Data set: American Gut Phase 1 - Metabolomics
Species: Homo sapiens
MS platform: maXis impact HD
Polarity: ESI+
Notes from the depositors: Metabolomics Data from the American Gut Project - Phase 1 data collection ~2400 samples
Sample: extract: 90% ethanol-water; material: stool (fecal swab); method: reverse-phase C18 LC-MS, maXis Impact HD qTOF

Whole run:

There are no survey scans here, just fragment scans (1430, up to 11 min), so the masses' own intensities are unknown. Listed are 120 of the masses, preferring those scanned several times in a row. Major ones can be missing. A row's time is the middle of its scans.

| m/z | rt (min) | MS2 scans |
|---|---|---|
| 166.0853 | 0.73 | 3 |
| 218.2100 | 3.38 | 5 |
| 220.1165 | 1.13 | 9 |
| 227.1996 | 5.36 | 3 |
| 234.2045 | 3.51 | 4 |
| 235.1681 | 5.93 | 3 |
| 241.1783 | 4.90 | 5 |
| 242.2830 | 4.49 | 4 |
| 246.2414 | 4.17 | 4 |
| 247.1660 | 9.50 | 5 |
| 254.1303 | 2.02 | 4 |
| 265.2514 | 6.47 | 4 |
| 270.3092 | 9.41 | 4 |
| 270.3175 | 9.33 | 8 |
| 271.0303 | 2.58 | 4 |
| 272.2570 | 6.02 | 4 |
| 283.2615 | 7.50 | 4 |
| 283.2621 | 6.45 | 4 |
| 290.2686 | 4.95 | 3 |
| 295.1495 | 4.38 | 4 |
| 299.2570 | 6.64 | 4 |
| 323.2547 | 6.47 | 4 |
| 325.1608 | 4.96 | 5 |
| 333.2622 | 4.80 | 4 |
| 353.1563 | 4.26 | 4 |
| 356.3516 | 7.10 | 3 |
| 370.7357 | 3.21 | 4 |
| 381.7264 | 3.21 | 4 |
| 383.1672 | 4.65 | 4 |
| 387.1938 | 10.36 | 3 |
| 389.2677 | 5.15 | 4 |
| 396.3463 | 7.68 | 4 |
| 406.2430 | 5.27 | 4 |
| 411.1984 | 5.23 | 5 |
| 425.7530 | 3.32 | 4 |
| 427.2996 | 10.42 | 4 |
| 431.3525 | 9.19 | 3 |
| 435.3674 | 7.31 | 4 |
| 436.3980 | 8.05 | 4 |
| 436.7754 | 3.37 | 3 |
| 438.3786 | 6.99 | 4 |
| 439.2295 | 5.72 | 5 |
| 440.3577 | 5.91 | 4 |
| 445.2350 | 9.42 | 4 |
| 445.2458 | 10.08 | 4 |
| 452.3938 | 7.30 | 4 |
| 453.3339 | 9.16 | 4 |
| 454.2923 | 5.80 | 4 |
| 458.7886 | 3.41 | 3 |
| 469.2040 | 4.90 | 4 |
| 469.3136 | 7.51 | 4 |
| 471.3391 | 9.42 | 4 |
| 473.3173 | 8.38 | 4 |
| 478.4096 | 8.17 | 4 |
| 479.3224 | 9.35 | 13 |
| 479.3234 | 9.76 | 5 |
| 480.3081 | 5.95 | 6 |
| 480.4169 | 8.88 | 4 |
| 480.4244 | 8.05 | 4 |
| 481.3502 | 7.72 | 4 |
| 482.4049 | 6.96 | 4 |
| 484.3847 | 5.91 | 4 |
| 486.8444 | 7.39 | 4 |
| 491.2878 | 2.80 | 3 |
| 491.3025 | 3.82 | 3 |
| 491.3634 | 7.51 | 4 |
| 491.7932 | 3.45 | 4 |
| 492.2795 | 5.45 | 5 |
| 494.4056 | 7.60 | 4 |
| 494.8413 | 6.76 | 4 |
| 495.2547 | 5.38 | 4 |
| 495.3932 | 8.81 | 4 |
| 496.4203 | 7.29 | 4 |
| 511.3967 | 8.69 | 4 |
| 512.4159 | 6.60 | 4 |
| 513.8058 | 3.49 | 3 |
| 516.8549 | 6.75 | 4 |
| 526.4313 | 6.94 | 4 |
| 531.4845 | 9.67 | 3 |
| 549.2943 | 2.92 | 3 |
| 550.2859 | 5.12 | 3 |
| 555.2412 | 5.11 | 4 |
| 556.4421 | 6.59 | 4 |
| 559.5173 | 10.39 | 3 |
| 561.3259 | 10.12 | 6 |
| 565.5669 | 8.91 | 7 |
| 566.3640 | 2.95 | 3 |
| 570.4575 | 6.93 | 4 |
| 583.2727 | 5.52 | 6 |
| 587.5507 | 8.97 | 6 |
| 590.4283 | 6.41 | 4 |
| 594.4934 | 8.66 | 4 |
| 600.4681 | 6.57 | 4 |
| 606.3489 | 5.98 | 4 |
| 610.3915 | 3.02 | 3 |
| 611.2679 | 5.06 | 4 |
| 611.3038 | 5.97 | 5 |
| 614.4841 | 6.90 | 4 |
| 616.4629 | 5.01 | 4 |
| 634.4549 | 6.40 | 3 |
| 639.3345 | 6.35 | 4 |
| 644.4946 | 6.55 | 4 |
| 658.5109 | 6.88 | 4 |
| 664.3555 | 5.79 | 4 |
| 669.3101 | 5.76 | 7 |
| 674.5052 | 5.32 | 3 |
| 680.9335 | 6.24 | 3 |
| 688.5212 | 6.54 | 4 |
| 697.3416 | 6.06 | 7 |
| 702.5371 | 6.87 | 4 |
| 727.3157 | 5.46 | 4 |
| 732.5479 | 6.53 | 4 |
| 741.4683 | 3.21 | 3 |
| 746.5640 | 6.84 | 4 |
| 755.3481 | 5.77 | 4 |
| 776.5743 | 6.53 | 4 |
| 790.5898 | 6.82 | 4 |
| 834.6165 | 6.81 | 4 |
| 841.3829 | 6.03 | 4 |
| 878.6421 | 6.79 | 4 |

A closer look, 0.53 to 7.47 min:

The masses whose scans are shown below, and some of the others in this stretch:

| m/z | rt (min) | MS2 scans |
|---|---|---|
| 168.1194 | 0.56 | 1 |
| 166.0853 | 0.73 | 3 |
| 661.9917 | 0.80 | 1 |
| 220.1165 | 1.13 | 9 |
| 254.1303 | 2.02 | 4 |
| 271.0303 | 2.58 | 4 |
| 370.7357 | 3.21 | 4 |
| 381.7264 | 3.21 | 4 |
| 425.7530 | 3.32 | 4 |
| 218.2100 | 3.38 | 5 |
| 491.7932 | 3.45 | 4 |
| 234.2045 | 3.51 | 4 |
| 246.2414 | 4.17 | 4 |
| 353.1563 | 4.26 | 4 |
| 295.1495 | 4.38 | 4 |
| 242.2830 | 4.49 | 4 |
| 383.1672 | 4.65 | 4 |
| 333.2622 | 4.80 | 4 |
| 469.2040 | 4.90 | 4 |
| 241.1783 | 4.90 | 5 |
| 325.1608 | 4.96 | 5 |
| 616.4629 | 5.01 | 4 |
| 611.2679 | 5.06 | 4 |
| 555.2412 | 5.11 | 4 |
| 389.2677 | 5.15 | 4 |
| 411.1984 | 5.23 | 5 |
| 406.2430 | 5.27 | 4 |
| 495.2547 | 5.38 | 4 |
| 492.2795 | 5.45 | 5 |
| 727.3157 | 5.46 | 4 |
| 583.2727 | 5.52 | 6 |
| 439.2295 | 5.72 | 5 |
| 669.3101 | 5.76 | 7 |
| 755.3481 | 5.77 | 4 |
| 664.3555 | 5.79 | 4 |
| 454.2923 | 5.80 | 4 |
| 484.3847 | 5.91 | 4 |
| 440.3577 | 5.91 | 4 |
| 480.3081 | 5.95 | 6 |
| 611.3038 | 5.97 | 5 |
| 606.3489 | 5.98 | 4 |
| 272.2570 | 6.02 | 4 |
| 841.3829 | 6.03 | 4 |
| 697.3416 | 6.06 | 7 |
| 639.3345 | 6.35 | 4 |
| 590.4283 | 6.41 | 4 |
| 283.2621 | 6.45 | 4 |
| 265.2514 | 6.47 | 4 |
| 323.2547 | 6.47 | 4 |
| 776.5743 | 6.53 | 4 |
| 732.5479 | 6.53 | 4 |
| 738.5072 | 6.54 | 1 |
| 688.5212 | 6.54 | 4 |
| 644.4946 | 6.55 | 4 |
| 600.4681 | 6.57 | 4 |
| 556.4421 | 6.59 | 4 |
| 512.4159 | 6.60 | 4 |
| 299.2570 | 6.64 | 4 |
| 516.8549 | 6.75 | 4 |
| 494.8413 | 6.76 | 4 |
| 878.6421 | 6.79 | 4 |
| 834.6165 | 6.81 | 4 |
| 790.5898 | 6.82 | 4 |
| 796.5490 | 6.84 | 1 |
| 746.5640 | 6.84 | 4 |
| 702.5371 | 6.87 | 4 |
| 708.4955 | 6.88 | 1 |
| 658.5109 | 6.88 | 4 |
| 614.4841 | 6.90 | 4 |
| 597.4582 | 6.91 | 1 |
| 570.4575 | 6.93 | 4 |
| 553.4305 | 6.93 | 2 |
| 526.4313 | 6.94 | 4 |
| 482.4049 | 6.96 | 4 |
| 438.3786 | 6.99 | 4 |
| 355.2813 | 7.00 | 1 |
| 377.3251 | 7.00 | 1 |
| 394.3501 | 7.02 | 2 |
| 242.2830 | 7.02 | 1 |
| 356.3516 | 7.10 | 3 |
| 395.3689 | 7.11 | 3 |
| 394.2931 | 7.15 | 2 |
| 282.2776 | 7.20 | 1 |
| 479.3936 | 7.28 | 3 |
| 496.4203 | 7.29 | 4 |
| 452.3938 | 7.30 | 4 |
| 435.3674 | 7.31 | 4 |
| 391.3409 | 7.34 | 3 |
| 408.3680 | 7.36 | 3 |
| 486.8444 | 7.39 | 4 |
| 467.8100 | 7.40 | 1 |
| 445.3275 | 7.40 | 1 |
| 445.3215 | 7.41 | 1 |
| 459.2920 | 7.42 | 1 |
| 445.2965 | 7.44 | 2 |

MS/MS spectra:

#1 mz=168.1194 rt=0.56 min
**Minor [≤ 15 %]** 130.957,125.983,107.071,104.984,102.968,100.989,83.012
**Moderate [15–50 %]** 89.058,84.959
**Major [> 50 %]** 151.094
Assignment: Neutral losses: NH3 to 151.094.

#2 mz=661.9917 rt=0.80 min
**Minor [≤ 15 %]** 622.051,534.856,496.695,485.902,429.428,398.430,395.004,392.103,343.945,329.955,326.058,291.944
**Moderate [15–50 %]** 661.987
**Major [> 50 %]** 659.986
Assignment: Likely inorganic or metal-containing ion.

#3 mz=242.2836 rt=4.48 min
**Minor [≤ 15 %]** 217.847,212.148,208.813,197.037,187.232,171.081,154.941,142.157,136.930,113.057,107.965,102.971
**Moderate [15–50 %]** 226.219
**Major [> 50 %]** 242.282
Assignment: Tentative composition C16H36N+.

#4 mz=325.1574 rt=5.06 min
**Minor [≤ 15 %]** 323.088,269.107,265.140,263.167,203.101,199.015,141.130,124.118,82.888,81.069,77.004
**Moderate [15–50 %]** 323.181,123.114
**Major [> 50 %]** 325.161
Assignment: By mass alone: 81.069 C6H9+.

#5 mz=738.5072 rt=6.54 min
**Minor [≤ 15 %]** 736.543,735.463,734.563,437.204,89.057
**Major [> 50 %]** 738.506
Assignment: Tentative composition C39H74NNaO8P+. This ion alone may not settle the call.

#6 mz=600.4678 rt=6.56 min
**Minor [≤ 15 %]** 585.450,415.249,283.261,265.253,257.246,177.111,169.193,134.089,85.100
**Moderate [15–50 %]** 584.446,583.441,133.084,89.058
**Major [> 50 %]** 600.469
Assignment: Composition C30H66NO10+; not identified further. A better scan would help confirm this.

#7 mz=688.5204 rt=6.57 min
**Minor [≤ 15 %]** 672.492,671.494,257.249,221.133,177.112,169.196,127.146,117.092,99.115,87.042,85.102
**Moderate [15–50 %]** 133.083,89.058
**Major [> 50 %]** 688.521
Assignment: Composition C34H74NO12+; not identified further. A better scan would help confirm this.

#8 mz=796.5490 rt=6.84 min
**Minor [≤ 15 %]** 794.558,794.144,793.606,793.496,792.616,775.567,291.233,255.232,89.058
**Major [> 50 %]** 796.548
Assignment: A weak lead: PS O-38:5, C44H78NO9P, [M+H]+.

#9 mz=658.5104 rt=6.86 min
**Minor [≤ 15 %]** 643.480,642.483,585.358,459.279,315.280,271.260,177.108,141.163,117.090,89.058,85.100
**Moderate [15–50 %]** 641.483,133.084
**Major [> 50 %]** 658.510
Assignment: Tentative composition C33H72NO11+. A better scan would help confirm this.

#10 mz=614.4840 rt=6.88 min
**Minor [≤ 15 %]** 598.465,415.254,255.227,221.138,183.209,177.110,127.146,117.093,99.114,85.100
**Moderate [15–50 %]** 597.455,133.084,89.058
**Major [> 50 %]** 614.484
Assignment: Tentative composition C31H68NO10+. A better scan would help confirm this.

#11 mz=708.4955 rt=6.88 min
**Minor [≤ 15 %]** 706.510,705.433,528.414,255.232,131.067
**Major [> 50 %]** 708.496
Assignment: Tentative composition C40H71NO7P+. A better scan would help confirm this.

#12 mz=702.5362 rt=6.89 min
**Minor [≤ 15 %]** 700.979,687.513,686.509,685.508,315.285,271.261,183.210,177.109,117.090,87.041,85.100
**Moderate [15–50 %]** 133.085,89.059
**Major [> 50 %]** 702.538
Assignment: Tentative composition C35H76NO12+. A better scan would help confirm this.
Chance of each structure for C35H72O12 [M+NH4]+:
  CCCCCCCCCCCCCOCCOCCOCCOCCOCCOCCOCCOCCOCCOCCOCCO (13%)
  other (87%)
Assigned peaks:
  702.538: C35H76NO12+ precursor
  685.508: C35H73O12+ (NH3 lost)
  183.210: C13H27+
  133.085: C6H13O3+
  117.090: C6H13O2+
  89.059: C4H9O2+

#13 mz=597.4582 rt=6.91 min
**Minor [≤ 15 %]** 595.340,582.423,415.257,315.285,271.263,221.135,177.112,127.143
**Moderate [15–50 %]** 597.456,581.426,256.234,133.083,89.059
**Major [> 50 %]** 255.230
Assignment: Tentative composition C31H65O10+. A better scan would help confirm this.
Chance of each structure for C31H64O10 [M+H]+:
  CCCCCCCCCCCCCOCCOCCOCCOCCOCCOCCOCCOCCOCCO (10%)
  COCCCCCCC(OC)C(CCCCCCCCOCCOCCOCCOCCOCCOCCO)OC (4%)
  other (86%)
Assigned peaks:
  597.456: C31H65O10+ precursor
  581.426: C30H61O10+ (CH4 lost)
  271.263: C17H35O2+
  255.230: C16H31O2+
  89.059: C4H9O2+

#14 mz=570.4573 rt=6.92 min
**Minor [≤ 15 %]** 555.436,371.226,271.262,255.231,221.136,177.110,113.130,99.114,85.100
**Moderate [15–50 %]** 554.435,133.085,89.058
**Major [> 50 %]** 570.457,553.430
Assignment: Tentative composition C29H64NO9+. A better scan would help confirm this.

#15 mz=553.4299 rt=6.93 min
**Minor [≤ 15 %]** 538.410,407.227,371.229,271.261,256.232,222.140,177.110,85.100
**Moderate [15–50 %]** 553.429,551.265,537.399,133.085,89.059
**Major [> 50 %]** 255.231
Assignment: Likely formula C29H60O9 ([M+H]+, ion C29H61O9+).
Chance of each structure for C29H60O9 [M+H]+:
  CCCCCCCCCCCCCOCCOCCOCCOCCOCCOCCOCCOCCO (42%)
  other (58%)
Assigned peaks:
  553.429: C29H61O9+ precursor
  537.399: C28H57O9+ (CH4 lost)
  371.229: C16H35O9+ (C13H26 lost)
  271.261: C17H35O2+
  255.231: C16H31O2+
  133.085: C6H13O3+
  89.059: C4H9O2+
  85.100: C6H13+

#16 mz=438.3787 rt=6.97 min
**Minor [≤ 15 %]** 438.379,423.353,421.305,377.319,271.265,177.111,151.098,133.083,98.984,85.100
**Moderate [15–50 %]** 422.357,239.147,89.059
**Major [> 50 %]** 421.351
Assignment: Tentative composition C23H52NO6+. This ion alone may not settle the call.
Assigned peaks:
  438.379: C23H52NO6+ precursor
  421.351: C23H49O6+ (NH3 lost)
  239.147: C10H23O6+ (C13H29N lost)
  85.100: C6H13+

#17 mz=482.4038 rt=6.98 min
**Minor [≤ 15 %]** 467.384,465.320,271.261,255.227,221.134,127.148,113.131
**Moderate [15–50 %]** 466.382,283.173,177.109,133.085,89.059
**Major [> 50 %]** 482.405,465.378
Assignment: Tentative composition C25H56NO7+. A better scan would help confirm this.
Chance of each structure for C25H52O7 [M+NH4]+:
  CCCCCCCCCCCCCOCCOCCOCCOCCOCCOCCO (27%)
  CC(C)CCCCCCCCCCOCCOCCOCCOCCOCCOCCO (4%)
  other (69%)
Assigned peaks:
  482.405: C25H56NO7+ precursor
  465.378: C25H53O7+ (NH3 lost)
  283.173: C12H27O7+ (C13H29N lost)
  127.148: C9H19+

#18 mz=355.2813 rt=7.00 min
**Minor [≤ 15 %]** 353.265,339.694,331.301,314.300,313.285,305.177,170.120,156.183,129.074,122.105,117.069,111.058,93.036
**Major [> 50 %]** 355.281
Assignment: Composition C19H40NaO4+; not identified further. This ion alone may not settle the call.

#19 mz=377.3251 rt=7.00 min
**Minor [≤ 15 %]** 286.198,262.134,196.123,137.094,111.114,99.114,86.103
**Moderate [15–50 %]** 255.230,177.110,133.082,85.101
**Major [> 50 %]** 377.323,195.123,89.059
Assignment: Likely formula C21H44O5 ([M+H]+, ion C21H45O5+). A better scan would help confirm this.
Chance of each structure for C21H44O5 [M+H]+:
  2-[2-[2-(2-tridecoxyethoxy)ethoxy]ethoxy]ethanol, CCCCCCCCCCCCCOCCOCCOCCOCCO (24%)
  other (76%)
Assigned peaks:
  377.323: C21H45O5+ precursor
  195.123: C8H19O5+ (C13H26 lost)
  85.101: C6H13+

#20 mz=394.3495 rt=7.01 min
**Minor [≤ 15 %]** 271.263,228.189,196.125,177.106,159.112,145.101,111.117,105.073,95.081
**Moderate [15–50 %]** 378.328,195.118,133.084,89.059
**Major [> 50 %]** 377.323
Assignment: Elutes with scan 19, and the two masses fit one molecule, C21H44O5, as [M+H]+ there and [M+NH4]+ here. From this scan alone: Neutral losses: NH3 to 377.323. By mass alone: 145.101 C11H13+, 89.059 C4H9O2+. Often a marker: 89.059 (polyethylene glycol unit); isomers are possible.

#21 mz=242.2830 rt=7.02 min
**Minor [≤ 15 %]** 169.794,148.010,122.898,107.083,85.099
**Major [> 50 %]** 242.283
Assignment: Tentative composition C16H36N+.

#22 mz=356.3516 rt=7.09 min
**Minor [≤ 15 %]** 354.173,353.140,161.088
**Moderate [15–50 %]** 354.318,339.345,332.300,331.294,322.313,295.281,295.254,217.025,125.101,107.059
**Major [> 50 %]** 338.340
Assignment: Composition C22H46NO2+; not identified further.

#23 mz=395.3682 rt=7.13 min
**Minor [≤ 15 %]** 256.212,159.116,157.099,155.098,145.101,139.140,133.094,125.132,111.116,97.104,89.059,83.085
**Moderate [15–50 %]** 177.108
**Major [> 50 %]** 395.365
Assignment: Tentative composition C29H47+. A better scan would help confirm this.

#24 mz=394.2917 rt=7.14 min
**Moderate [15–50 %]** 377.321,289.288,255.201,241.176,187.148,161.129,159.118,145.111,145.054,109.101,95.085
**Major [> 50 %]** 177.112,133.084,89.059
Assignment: By mass alone: 109.101 C8H13+, 95.085 C7H11+, 89.059 C4H9O2+. Often a marker: 89.059 (polyethylene glycol unit); isomers are possible.

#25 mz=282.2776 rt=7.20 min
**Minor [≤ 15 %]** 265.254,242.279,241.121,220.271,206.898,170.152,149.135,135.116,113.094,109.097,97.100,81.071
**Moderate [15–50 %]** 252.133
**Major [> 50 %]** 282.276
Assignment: By mass alone: 97.100 C7H13+.

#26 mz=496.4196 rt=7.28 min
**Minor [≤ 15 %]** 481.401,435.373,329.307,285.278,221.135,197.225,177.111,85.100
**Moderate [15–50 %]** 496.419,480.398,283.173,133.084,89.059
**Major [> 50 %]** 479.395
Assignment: [M+NH4]+ of C26H54O7; a weak lead is 3,6,9,12,15,18-Hexaoxadotriacontan-1-ol, CCCCCCCCCCCCCCOCCOCCOCCOCCOCCOCCO or something close to it.
Assigned peaks:
  496.419: C26H58NO7+ precursor
  479.395: C26H55O7+ (NH3 lost)
  283.173: C12H27O7+

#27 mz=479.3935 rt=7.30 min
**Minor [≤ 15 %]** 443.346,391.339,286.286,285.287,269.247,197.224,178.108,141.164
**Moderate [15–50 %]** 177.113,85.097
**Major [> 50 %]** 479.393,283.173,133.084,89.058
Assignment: Appears at about the same time as scan 26, and the two masses fit one molecule, C26H54O7, as [M+NH4]+ there and [M+H]+ here. That would make the ion C26H55O7+.

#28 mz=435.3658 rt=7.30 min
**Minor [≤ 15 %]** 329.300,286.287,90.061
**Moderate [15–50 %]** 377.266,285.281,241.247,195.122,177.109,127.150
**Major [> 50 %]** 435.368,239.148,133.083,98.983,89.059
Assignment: Composition C24H51O6+; not identified further. A better scan would help confirm this.

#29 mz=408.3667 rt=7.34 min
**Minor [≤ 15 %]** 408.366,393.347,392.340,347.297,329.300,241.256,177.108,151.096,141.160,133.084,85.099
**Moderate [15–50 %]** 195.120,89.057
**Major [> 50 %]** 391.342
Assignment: [M+NH4]+ of C22H46O5; a weak lead is 2-[2-[2-(2-tetradecoxyethoxy)ethoxy]ethoxy]ethanol, CCCCCCCCCCCCCCOCCOCCOCCOCCO or something close to it. A better scan would help confirm this.
Assigned peaks:
  408.366: C22H50NO5+ precursor
  391.342: C22H47O5+ (NH3 lost)
  151.096: C6H15O4+

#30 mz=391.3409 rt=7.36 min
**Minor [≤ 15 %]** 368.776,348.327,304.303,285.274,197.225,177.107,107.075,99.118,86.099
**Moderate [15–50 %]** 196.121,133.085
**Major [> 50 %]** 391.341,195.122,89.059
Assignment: Comes out with scan 29, and together they fit one molecule, C22H46O5, as [M+NH4]+ there and [M+H]+ here. [M+H]+ of C22H46O5; a weak lead is 2-[2-[2-(2-tetradecoxyethoxy)ethoxy]ethoxy]ethanol, CCCCCCCCCCCCCCOCCOCCOCCOCCO or something close to it. A better scan would help confirm this.
Assigned peaks:
  391.341: C22H47O5+ precursor
  197.225: C14H29+ (C8H18O5 lost)
  195.122: C8H19O5+ (C14H28 lost)
  99.118: C7H15+

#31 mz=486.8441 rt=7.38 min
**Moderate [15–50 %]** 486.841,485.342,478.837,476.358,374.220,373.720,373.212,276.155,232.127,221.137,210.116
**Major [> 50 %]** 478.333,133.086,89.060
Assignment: By mass alone: 89.060 C4H9O2+. Often a marker: 89.060 (polyethylene glycol unit); isomers are possible.

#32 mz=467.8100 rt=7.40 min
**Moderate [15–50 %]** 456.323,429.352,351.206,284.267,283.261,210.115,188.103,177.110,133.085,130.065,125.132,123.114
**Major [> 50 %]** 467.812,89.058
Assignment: By mass alone: 130.065 C9H8N+, 125.132 C9H17+. Often a marker: 130.065 (indole methylene); isomers are possible.

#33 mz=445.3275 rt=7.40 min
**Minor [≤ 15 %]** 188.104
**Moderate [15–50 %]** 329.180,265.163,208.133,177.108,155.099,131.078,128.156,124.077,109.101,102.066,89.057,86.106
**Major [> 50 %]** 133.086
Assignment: By mass alone: 109.101 C8H13+, 102.066 C3H8N3O+.

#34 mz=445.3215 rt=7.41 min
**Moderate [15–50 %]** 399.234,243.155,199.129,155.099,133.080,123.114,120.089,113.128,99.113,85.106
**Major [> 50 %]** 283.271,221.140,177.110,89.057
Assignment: Unknown.

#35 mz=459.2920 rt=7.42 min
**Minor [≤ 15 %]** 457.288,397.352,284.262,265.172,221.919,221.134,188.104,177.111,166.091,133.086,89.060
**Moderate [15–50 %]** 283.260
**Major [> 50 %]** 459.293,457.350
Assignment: Tentative composition C24H43O8+. A better scan would help confirm this.

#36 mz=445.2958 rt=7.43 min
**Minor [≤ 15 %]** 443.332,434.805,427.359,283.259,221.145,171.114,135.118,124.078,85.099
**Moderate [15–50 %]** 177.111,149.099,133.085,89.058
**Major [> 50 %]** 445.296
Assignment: No confident match or formula.

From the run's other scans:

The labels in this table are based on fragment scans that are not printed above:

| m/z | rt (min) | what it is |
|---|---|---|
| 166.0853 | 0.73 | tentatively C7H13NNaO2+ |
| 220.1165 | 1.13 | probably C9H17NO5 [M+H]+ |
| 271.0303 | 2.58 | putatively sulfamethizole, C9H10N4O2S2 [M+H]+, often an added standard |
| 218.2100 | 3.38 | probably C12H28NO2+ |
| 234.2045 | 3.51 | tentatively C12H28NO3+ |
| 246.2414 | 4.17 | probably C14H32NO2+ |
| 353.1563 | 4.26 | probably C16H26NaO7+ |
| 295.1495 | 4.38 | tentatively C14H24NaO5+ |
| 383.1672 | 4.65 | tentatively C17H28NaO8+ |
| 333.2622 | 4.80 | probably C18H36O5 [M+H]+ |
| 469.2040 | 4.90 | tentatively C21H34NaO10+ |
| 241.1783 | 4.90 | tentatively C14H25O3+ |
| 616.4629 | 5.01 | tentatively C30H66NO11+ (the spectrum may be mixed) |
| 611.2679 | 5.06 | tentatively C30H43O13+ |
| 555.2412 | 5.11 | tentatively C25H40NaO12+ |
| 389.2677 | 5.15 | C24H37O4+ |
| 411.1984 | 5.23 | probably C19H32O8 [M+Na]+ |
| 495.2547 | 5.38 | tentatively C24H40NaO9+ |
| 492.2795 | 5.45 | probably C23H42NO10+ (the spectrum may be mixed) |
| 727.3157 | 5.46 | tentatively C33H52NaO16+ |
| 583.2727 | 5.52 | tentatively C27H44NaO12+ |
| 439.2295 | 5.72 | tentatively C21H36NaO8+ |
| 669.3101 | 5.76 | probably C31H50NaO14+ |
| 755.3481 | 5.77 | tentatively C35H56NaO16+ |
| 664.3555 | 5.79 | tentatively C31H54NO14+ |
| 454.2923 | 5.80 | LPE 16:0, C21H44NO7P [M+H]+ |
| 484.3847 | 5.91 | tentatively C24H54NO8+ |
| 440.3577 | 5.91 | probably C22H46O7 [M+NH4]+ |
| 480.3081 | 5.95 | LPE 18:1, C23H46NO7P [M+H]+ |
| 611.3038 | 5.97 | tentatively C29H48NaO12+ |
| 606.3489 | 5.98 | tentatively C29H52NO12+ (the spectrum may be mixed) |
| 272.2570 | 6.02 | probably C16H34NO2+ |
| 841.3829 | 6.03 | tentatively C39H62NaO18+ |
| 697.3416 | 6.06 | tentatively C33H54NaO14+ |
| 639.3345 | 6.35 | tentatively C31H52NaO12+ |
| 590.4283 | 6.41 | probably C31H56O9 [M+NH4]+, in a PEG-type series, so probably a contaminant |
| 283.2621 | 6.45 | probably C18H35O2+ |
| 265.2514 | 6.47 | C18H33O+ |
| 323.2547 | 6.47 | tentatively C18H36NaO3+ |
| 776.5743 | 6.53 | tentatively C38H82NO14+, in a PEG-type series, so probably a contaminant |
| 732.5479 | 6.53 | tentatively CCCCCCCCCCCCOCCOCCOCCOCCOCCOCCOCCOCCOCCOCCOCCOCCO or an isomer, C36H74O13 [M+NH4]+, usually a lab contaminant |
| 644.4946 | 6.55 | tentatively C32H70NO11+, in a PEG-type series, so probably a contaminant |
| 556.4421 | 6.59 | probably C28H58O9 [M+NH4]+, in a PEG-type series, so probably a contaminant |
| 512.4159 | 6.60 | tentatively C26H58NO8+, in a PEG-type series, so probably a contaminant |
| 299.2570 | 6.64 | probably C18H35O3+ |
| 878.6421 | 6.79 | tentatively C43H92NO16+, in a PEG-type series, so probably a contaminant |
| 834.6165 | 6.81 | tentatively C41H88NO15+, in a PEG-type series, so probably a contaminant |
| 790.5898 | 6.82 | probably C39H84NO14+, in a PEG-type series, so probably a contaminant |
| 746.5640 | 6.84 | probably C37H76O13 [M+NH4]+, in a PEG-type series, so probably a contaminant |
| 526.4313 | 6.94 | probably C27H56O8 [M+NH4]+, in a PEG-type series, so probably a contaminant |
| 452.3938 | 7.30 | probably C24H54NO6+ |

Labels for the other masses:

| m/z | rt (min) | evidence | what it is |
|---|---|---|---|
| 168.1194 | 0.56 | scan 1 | no label |
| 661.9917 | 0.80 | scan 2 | probably an inorganic or metal-containing ion |
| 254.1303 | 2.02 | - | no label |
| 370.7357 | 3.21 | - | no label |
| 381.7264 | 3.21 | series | probably an ethoxylated polymer, one of a series 44.026 Da apart in neutral mass |
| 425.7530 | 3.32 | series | probably an ethoxylated polymer, one of a series 44.026 Da apart in neutral mass |
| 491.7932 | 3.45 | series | probably an ethoxylated polymer, one of a series 44.026 Da apart in neutral mass |
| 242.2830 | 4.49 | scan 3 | tentatively C16H36N+ |
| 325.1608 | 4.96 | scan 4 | no label |
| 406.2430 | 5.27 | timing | probably [M+NH4]+ of the molecule that gives 411.1984 (C19H32O8) |
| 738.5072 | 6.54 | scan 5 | tentatively C39H74NNaO8P+ |
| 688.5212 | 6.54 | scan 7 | probably C34H74NO12+, in a PEG-type series, so probably a contaminant |
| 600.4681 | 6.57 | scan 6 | probably C30H66NO10+, in a PEG-type series, so probably a contaminant |
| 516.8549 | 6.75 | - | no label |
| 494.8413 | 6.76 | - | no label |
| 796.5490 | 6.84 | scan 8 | tentatively PS O-38:5, C44H78NO9P [M+H]+ |
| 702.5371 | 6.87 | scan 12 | tentatively C35H76NO12+, in a PEG-type series, so probably a contaminant |
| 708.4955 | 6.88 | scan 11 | tentatively C40H71NO7P+ |
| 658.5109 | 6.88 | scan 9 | tentatively C33H72NO11+, in a PEG-type series, so probably a contaminant |
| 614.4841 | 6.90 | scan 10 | tentatively C31H68NO10+, in a PEG-type series, so probably a contaminant |
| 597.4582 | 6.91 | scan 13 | tentatively C31H65O10+ |
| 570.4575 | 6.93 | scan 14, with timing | probably [M+NH4]+ of the molecule that gives 553.4305 (C29H60O9) |
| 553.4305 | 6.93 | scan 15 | probably C29H60O9 [M+H]+ |
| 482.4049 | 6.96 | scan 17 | tentatively C25H56NO7+, in a PEG-type series, so probably a contaminant |
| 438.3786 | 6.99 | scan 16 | tentatively C23H52NO6+, in a PEG-type series, so probably a contaminant |
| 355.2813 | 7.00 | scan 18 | probably C19H40NaO4+ |
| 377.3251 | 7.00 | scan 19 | probably C21H44O5 [M+H]+ |
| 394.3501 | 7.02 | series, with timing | probably [M+NH4]+ of the molecule that gives 377.3251 (C21H44O5) |
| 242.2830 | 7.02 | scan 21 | tentatively C16H36N+ |
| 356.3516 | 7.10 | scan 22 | probably C22H46NO2+ |
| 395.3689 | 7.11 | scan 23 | tentatively C29H47+ |
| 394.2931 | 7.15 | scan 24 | no label |
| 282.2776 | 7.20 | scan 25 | no label |
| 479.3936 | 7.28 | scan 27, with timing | probably [M+H]+ of the molecule that gives 496.4203 (tentatively 3,6,9,12,15,18-Hexaoxadotriacontan-1-ol or an isomer), usually a lab contaminant |
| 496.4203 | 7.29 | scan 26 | tentatively 3,6,9,12,15,18-Hexaoxadotriacontan-1-ol or an isomer, C26H54O7 [M+NH4]+, usually a lab contaminant |
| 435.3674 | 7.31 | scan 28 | probably C24H51O6+ |
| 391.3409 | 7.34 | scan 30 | tentatively 2-[2-[2-(2-tetradecoxyethoxy)ethoxy]ethoxy]ethanol or an isomer, C22H46O5 [M+H]+, usually a lab contaminant |
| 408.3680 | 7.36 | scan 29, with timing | probably [M+NH4]+ of the molecule that gives 391.3409 (C22H46O5), usually a lab contaminant |
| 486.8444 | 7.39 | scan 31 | no label |
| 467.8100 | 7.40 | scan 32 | no label |
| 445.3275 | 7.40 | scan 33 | no label |
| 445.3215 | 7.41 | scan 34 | no label |
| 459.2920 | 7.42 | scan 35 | tentatively C24H43O8+ |
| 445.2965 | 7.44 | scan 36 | no label |

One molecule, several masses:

- At 5.23 min, 2 masses probably come from one molecule, C19H32O8: 411.1984 [M+Na]+ and 406.2430 [M+NH4]+.
- At 6.93 min, 2 masses probably come from one molecule, C29H60O9: 553.4305 [M+H]+ and 570.4575 [M+NH4]+.
- At 7.00 min, 2 masses probably come from one molecule, C21H44O5: 377.3251 [M+H]+ and 394.3501 [M+NH4]+.
- At 7.29 min, 2 masses probably come from one molecule, tentatively 3,6,9,12,15,18-Hexaoxadotriacontan-1-ol or an isomer (C26H54O7), usually a lab contaminant: 496.4203 [M+NH4]+ and 479.3936 [M+H]+.
- At 7.34 min, 2 masses probably come from one molecule, tentatively 2-[2-[2-(2-tetradecoxyethoxy)ethoxy]ethoxy]ethanol or an isomer (C22H46O5), usually a lab contaminant: 391.3409 [M+H]+ and 408.3680 [M+NH4]+.